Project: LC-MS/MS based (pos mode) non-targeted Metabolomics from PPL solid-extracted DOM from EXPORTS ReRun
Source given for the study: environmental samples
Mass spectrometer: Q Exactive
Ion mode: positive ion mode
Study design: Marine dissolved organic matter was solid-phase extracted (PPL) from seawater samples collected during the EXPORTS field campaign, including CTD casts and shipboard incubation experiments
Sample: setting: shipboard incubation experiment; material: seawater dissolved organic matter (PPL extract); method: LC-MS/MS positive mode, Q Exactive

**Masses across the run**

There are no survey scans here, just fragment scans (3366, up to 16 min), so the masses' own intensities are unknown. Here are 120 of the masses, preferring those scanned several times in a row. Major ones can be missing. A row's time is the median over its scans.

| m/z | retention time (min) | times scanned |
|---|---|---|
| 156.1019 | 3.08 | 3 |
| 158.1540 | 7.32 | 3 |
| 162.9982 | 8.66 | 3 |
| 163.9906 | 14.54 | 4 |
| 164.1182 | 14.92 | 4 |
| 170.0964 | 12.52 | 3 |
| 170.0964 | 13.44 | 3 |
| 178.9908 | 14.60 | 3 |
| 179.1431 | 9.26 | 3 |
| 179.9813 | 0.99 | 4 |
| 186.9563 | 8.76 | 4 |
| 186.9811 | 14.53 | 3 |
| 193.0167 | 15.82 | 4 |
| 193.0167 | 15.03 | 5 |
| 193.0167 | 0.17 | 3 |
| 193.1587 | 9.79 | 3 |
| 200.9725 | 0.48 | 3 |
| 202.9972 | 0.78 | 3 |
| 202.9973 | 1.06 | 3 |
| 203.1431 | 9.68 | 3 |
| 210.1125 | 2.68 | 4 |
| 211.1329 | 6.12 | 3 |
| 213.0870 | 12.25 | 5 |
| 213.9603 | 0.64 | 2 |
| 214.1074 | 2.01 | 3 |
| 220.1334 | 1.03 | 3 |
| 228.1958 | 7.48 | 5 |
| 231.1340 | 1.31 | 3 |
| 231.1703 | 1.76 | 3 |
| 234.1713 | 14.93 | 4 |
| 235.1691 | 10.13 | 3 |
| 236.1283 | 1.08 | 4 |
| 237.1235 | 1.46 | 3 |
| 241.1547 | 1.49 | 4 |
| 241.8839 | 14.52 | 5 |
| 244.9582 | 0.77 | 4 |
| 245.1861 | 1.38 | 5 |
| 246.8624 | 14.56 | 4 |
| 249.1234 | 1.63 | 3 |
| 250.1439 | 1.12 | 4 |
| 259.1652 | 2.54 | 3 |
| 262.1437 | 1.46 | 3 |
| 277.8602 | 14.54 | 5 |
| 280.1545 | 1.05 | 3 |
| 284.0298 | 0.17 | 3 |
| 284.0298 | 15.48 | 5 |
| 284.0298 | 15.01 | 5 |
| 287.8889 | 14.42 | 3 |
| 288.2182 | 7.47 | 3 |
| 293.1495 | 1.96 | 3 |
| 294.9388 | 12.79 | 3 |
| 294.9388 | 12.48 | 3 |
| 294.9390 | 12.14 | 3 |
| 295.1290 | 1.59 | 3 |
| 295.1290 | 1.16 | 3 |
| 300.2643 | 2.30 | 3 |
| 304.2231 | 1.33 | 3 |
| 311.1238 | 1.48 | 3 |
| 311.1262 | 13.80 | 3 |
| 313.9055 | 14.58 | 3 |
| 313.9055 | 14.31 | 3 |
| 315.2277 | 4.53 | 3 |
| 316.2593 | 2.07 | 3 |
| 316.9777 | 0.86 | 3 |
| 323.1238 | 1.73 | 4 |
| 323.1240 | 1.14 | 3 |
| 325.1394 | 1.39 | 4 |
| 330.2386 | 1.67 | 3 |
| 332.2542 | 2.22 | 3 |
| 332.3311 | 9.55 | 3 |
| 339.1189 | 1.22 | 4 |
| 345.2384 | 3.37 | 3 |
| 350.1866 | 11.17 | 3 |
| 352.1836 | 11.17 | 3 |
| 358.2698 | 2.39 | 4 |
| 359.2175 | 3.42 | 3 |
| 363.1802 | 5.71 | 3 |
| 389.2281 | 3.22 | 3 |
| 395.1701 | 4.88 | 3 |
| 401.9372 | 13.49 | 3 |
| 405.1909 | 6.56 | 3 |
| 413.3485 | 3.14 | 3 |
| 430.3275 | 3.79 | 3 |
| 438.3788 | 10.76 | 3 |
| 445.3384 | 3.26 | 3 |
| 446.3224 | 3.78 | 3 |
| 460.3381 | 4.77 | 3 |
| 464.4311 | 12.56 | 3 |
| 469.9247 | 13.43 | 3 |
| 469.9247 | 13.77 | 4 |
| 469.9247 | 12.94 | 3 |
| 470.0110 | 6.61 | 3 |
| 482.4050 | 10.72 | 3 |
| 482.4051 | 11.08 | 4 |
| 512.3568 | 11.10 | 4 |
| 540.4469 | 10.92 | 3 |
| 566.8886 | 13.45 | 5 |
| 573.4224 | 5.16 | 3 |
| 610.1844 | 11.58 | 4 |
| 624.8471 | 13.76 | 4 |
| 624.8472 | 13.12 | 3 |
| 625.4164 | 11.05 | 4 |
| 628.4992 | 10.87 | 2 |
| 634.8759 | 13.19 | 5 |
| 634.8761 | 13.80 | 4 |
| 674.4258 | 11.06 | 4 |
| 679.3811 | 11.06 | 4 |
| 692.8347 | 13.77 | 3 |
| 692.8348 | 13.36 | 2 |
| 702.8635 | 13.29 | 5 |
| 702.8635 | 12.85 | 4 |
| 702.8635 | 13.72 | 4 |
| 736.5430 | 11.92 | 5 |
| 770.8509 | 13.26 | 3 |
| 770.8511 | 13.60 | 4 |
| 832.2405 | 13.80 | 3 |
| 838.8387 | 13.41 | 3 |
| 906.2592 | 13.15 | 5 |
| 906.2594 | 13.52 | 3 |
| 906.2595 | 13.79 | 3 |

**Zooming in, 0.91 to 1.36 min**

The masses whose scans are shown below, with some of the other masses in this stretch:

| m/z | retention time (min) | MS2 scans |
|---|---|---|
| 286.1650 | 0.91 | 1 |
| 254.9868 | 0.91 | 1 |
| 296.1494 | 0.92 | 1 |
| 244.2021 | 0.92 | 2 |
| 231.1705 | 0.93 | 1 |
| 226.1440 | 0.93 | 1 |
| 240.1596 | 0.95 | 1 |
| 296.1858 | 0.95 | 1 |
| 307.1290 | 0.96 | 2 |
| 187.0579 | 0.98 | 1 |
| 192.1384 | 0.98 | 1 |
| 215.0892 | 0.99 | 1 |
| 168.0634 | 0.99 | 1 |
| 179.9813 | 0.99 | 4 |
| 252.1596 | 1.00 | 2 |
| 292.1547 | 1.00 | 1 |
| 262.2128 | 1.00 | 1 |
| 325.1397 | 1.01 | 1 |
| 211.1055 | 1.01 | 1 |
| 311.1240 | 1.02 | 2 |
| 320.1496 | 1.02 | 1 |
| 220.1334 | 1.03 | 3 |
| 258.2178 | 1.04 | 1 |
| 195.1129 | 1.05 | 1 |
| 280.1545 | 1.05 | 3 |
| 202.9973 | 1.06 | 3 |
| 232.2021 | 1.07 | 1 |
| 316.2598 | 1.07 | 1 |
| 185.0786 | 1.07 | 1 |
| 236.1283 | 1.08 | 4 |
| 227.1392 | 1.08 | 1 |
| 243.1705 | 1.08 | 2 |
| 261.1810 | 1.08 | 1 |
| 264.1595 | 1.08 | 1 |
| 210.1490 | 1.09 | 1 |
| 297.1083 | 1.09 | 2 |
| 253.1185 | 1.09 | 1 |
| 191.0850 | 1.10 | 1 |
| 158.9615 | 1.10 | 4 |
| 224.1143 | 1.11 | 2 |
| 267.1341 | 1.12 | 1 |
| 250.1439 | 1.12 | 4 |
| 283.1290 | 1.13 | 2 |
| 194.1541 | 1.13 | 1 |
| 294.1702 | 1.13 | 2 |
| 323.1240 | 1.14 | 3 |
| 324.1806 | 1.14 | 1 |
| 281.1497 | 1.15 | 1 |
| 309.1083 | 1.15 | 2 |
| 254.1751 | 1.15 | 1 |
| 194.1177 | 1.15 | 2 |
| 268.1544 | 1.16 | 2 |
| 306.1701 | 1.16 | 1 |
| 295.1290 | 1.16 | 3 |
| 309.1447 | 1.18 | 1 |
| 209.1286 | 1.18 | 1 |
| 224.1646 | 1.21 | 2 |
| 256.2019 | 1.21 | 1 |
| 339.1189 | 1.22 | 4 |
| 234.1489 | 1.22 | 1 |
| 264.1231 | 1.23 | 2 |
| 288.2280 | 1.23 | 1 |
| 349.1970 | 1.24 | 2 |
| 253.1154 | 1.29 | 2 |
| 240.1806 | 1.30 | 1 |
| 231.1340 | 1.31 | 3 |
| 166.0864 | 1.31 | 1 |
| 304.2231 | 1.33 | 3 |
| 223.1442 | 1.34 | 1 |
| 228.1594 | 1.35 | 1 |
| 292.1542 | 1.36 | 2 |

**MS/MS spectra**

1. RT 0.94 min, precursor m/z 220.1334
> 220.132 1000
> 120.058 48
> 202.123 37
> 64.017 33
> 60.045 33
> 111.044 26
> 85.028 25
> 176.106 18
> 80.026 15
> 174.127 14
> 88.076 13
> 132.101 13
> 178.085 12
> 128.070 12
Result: Neutral losses: H2O to 202.123, CH2O2 to 174.127. Small ions: 88.076 C4H10NO+, 85.028 C4H5O2+, 60.045 C2H6NO+. Formula: undetermined. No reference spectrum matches.

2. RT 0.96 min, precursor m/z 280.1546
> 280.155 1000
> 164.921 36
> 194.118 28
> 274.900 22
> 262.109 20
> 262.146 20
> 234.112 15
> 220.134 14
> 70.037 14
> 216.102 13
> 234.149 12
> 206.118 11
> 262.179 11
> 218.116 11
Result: Ion formula C15H22NO4+; adduct and structure open. A better scan would help confirm this.

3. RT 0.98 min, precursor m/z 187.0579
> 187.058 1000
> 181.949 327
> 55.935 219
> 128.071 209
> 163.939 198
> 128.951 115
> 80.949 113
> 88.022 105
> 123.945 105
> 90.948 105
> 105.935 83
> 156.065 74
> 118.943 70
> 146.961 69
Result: Best ion formula, uncertain: C6H12NaO5+. The call may need more than this one scan. Much of the strong signal is not assigned to this ion.

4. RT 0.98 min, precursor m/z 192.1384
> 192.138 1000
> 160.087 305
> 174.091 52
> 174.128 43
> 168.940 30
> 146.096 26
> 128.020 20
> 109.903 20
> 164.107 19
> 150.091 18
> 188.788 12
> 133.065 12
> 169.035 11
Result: Best ion formula, uncertain: C12H18NO+.

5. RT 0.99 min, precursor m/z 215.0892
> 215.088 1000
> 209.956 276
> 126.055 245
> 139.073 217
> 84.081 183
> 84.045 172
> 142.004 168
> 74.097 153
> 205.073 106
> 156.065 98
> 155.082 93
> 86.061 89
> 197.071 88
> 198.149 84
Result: Small ions: 155.082 C7H11N2O2+, 86.061 C4H8NO+, 84.081 C5H10N+, 84.045 C4H6NO+. Possible markers: 84.081 (lysine or pipecolate immonium), 84.045 (glutamate or glutamine fragment). Formula: undetermined. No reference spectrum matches.

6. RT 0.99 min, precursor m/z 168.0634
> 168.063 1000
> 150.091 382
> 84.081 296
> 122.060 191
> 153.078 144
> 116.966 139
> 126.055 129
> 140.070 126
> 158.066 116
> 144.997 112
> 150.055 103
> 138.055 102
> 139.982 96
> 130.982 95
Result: Small ions: 126.055 C6H8NO2+, 84.081 C5H10N+. Possible markers: 84.081 (lysine or pipecolate immonium). Formula: undetermined. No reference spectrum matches.

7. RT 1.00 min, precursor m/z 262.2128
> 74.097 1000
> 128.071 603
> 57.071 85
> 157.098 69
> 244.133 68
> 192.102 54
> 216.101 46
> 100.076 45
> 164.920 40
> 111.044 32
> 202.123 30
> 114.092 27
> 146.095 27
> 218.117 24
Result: Best ion formula, uncertain: C12H28N3O3+. Another ion of the same compound would help confirm this. Confidence 0.73.
Annotated peaks: 128.071 C6H10NO2+; 100.076 C5H10NO+; 74.097 C4H12N+; 57.071 C4H9+

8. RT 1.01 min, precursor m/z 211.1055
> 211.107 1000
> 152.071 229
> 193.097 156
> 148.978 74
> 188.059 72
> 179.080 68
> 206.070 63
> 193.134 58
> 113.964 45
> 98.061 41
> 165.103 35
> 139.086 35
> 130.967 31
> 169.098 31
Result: Ion formula C8H16N2NaO3+; adduct and structure open. Another ion of the same compound would help confirm this.

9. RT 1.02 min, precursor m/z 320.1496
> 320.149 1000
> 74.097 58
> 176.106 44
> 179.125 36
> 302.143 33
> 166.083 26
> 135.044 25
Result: Best ion formula, uncertain: C17H22NO5+. Another ion of the same compound would help confirm this.

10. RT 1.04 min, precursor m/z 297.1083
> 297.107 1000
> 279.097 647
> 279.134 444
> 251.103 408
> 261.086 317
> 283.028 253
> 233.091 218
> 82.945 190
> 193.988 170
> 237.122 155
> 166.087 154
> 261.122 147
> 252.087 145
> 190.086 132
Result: Ion C13H17N2O6+, likely [M+H]+ of C13H16N2O6; structure open. Confidence 0.80.
Annotated peaks: 297.107 precursor; 279.097 C13H15N2O5+ loss of H2O; 252.087 C12H14NO5+ loss of CH3NO; 251.103 C12H15N2O4+ loss of CH2O2; 190.086 C11H12NO2+; 166.087 C9H12NO2+
Possible structures for C13H16N2O6 [M+H]+ (probability): Cc1ncc(CO)c(C=NC(CCC(=O)O)C(=O)O)c1O 0.10; something else 0.90

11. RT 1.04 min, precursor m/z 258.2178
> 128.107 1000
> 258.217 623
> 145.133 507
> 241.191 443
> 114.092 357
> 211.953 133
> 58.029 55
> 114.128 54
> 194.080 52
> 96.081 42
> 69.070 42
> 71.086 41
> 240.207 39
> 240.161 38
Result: Tentatively 6-amino-N-[6-(methylamino)-6-oxohexyl]hexanamide, CNC(=O)CCCCCNC(=O)CCCCCN (C13H27N3O2, [M+H]+). Confidence 0.57.
Annotated peaks: 258.217 precursor; 241.191 C13H25N2O2+ loss of NH3; 145.133 C7H17N2O+; 128.107 C7H14NO+; 114.128 C7H16N+; 114.092 C6H12NO+; 96.081 C6H10N+; 71.086 C5H11+; 69.070 C5H9+; 58.029 C2H4NO+
Possible structures for C13H27N3O2 [M+H]+ (probability): 6-amino-N-[6-(methylamino)-6-oxohexyl]hexanamide, CNC(=O)CCCCCNC(=O)CCCCCN 0.57; something else 0.43

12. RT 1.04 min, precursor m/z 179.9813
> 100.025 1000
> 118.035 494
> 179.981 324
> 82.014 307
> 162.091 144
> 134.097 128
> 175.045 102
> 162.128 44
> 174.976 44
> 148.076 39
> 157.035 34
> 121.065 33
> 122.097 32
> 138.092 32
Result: Neutral losses: SO3 to 100.025. Formula: undetermined. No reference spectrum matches.

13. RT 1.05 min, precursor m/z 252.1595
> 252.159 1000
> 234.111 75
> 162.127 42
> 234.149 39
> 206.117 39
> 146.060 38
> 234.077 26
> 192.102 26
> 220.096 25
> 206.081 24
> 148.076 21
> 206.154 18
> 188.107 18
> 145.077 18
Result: Ion formula C14H22NO3+; adduct and structure open.

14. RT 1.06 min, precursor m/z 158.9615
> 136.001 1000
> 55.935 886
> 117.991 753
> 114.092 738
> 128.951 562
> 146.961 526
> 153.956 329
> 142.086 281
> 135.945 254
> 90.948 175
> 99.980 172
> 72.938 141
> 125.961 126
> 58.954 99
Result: Likely salt cluster ion. Confidence 0.80.

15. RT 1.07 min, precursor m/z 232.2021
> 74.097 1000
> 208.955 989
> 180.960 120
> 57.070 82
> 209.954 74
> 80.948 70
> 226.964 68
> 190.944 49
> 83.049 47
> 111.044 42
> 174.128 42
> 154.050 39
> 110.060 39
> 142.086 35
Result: Best ion formula, uncertain: C11H26N3O2+. Another ion of the same compound would help confirm this.

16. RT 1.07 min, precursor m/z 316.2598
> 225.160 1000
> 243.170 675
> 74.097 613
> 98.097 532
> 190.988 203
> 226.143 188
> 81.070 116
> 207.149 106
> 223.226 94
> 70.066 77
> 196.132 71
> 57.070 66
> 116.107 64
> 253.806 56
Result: Small ions: 98.097 C6H12N+, 81.070 C6H9+, 74.097 C4H12N+, 70.066 C4H8N+, 57.070 C4H9+. Candidate ion formulas, none certain: C16H34N3O3+, score 0.21. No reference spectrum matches.

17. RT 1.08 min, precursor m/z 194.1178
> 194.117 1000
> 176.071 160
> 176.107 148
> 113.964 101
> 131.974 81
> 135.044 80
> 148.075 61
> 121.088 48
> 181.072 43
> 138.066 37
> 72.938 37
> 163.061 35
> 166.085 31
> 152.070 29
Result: Best ion formula, uncertain: C11H16NO2+.

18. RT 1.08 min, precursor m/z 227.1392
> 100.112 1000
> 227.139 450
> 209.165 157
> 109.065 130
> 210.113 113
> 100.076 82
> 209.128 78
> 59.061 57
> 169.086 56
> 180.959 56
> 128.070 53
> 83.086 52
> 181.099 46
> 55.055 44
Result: Ion C11H19N2O3+, likely [M+H]+ of C11H18N2O3; structure open. Confidence 0.74.
Annotated peaks: 227.139 precursor; 210.113 C11H16NO3+ loss of NH3; 209.128 C11H17N2O2+ loss of H2O; 169.086 C9H13O3+ loss of C2H6N2; 128.070 C6H10NO2+ loss of C5H9NO; 109.065 C7H9O+; 100.112 C6H14N+; 100.076 C5H10NO+; 83.086 C6H11+; 59.061 C2H7N2+; 55.055 C4H7+

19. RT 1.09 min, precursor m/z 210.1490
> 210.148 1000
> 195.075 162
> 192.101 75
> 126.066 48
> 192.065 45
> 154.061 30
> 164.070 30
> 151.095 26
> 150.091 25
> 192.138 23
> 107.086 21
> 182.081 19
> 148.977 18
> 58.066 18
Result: Best ion formula, uncertain: C12H20NO2+.

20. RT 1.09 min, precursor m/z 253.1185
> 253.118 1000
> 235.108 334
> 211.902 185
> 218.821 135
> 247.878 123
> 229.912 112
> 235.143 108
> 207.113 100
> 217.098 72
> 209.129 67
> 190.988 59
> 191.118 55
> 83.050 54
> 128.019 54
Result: Ion formula C12H17N2O4+; adduct and structure open.

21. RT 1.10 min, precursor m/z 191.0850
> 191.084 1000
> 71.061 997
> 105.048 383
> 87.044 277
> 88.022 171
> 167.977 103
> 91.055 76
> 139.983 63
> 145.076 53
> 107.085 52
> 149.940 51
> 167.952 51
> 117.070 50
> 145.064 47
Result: Best ion formula, uncertain: C7H15N2O2S+. The call may need more than this one scan. Confidence 0.70.
Annotated peaks: 191.084 precursor; 105.048 C3H9N2S+ loss of C4H6O2; 91.055 C7H7+; 88.022 C3H6NS+; 87.044 C4H7O2+; 71.061 C3H7N2+

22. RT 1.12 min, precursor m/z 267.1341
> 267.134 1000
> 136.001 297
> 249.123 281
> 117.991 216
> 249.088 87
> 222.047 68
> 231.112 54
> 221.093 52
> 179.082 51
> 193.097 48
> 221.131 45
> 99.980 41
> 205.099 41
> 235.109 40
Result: Best ion formula, uncertain: C13H19N2O4+. A better scan would help confirm this.

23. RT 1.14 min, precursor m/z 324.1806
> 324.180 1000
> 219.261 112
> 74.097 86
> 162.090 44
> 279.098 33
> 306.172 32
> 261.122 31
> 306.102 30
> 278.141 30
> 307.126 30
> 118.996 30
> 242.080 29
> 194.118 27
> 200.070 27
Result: Best ion formula, uncertain: C17H26NO5+. Another ion of the same compound would help confirm this.

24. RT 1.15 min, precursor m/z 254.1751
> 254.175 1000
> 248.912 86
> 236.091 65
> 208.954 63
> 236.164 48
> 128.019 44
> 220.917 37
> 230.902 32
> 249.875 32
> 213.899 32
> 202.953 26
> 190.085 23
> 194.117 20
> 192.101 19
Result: Ion formula C14H24NO3+; adduct and structure open. A better scan would help confirm this.

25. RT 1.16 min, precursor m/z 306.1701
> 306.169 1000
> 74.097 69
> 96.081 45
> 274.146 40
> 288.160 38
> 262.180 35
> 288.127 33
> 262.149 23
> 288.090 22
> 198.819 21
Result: Ion C17H24NO4+, likely [M+H]+ of C17H23NO4; structure open. Confidence 0.75.
Annotated peaks: 306.169 precursor; 288.160 C17H22NO3+ loss of H2O; 262.180 C16H24NO2+ loss of CO2; 96.081 C6H10N+; 74.097 C4H12N+
Possible structures for C17H23NO4 [M+H]+ (probability): CCCCN1C(=O)CCC(C(=O)O)C1c1ccc(OC)cc1 0.10; something else 0.90

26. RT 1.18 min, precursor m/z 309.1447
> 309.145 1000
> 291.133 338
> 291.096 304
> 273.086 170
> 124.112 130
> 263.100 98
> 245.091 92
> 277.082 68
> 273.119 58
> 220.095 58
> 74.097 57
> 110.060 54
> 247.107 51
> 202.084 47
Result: Best ion formula, uncertain: C15H21N2O5+. The call may need more than this one scan.

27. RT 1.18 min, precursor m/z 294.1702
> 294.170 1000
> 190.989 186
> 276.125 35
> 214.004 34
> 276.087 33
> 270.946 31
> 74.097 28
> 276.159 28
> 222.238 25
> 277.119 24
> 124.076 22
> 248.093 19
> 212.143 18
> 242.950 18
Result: Best ion formula, uncertain: C16H24NO4+. A better scan would help confirm this.

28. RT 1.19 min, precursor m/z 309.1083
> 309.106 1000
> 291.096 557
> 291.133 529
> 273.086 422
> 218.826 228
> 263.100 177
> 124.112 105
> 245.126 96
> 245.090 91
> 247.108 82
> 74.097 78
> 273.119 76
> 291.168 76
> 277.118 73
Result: Small ions: 124.112 C8H14N+. Formula: undetermined. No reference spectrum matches.

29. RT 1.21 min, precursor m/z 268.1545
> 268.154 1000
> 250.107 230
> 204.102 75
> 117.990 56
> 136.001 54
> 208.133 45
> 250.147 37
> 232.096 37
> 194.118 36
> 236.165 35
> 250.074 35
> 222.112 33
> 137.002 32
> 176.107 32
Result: Ion formula C14H22NO4+; adduct and structure open. A better scan would help confirm this.

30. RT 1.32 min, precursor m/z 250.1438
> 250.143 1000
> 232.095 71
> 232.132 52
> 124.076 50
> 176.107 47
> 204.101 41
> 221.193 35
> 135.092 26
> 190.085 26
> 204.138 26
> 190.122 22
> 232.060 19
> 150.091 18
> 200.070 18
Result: Ion formula C14H20NO3+; adduct and structure open.

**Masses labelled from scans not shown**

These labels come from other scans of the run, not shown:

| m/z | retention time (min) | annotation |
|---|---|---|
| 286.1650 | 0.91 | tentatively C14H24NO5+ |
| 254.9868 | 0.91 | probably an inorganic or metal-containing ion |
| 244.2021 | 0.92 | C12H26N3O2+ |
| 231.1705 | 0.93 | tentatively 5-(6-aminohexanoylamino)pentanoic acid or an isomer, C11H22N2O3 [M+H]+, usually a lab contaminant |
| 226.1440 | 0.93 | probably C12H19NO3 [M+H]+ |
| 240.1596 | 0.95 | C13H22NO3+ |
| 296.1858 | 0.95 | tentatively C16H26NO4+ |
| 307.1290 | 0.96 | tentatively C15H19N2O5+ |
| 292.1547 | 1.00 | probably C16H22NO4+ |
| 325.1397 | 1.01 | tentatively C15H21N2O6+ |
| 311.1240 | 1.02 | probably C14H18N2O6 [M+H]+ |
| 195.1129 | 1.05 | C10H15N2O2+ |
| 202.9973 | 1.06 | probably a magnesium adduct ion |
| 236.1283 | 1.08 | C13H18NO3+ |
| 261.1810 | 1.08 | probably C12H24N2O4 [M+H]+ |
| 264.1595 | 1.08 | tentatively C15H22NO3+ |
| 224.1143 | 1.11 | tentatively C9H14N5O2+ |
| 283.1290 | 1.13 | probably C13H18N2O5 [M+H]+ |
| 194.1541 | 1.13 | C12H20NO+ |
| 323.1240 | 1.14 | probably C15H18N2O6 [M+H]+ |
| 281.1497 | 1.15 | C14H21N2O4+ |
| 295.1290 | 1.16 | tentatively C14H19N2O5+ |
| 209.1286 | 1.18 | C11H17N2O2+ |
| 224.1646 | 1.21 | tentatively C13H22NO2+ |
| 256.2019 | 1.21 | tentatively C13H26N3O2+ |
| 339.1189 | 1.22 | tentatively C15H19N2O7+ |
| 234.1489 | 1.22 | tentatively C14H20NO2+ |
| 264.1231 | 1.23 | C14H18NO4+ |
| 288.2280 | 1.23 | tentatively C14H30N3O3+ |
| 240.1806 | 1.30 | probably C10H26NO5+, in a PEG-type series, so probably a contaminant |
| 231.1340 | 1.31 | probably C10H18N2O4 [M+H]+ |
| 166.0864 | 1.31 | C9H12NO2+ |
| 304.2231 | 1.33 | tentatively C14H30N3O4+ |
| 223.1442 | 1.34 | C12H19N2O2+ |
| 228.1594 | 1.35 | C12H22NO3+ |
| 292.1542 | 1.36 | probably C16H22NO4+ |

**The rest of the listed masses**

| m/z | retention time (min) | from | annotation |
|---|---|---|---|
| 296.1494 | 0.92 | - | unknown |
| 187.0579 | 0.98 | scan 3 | tentatively C6H12NaO5+ (the spectrum may be mixed) |
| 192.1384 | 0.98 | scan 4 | tentatively C12H18NO+ |
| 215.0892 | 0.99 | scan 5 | unknown |
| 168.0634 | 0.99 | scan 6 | unknown |
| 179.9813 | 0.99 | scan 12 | unknown |
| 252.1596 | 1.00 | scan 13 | probably C14H22NO3+ |
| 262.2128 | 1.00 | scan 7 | tentatively C12H28N3O3+ |
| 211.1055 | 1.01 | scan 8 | probably C8H16N2NaO3+ |
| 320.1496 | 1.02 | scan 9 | tentatively C17H22NO5+ |
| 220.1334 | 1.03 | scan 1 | unknown |
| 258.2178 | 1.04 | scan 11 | tentatively 6-amino-N-[6-(methylamino)-6-oxohexyl]hexanamide, C13H27N3O2 [M+H]+, usually a lab contaminant |
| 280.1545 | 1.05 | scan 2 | probably C15H22NO4+ |
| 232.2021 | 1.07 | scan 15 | tentatively C11H26N3O2+ |
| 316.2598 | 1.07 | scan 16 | unknown |
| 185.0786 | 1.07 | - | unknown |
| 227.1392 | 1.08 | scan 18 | probably C11H18N2O3 [M+H]+ |
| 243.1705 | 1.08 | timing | probably [M+H-H2O]+ of the molecule that gives 261.1810 (C12H24N2O4) |
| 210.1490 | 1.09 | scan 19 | tentatively C12H20NO2+ |
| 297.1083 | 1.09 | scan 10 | probably C13H16N2O6 [M+H]+ |
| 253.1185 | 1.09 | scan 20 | probably C12H17N2O4+ |
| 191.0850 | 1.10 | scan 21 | tentatively C7H15N2O2S+ |
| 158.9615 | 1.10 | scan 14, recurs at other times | probably a salt cluster ion (perhaps background, or a peak's tail) |
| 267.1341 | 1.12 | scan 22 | tentatively C13H19N2O4+ |
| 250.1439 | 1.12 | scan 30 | probably C14H20NO3+ |
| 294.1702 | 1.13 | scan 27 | tentatively C16H24NO4+ |
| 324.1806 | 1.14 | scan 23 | tentatively C17H26NO5+ |
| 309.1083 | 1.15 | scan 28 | unknown |
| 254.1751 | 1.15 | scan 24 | probably C14H24NO3+ |
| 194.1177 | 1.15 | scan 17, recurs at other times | tentatively C11H16NO2+ (perhaps background, or a peak's tail) |
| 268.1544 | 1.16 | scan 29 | probably C14H22NO4+ |
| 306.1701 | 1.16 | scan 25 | probably C17H23NO4 [M+H]+ |
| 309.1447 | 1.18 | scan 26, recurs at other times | tentatively C15H21N2O5+ (perhaps background, or a peak's tail) |
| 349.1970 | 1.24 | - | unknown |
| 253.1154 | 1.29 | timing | probably [M+Na]+ of the molecule that gives 231.1340 (C10H18N2O4) |

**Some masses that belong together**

- At 1.08 min, 2 masses probably come from one molecule, C12H24N2O4: 261.1810 [M+H]+ and 243.1705 [M+H-H2O]+.
- At 1.31 min, 2 masses probably come from one molecule, C10H18N2O4: 231.1340 [M+H]+ and 253.1154 [M+Na]+.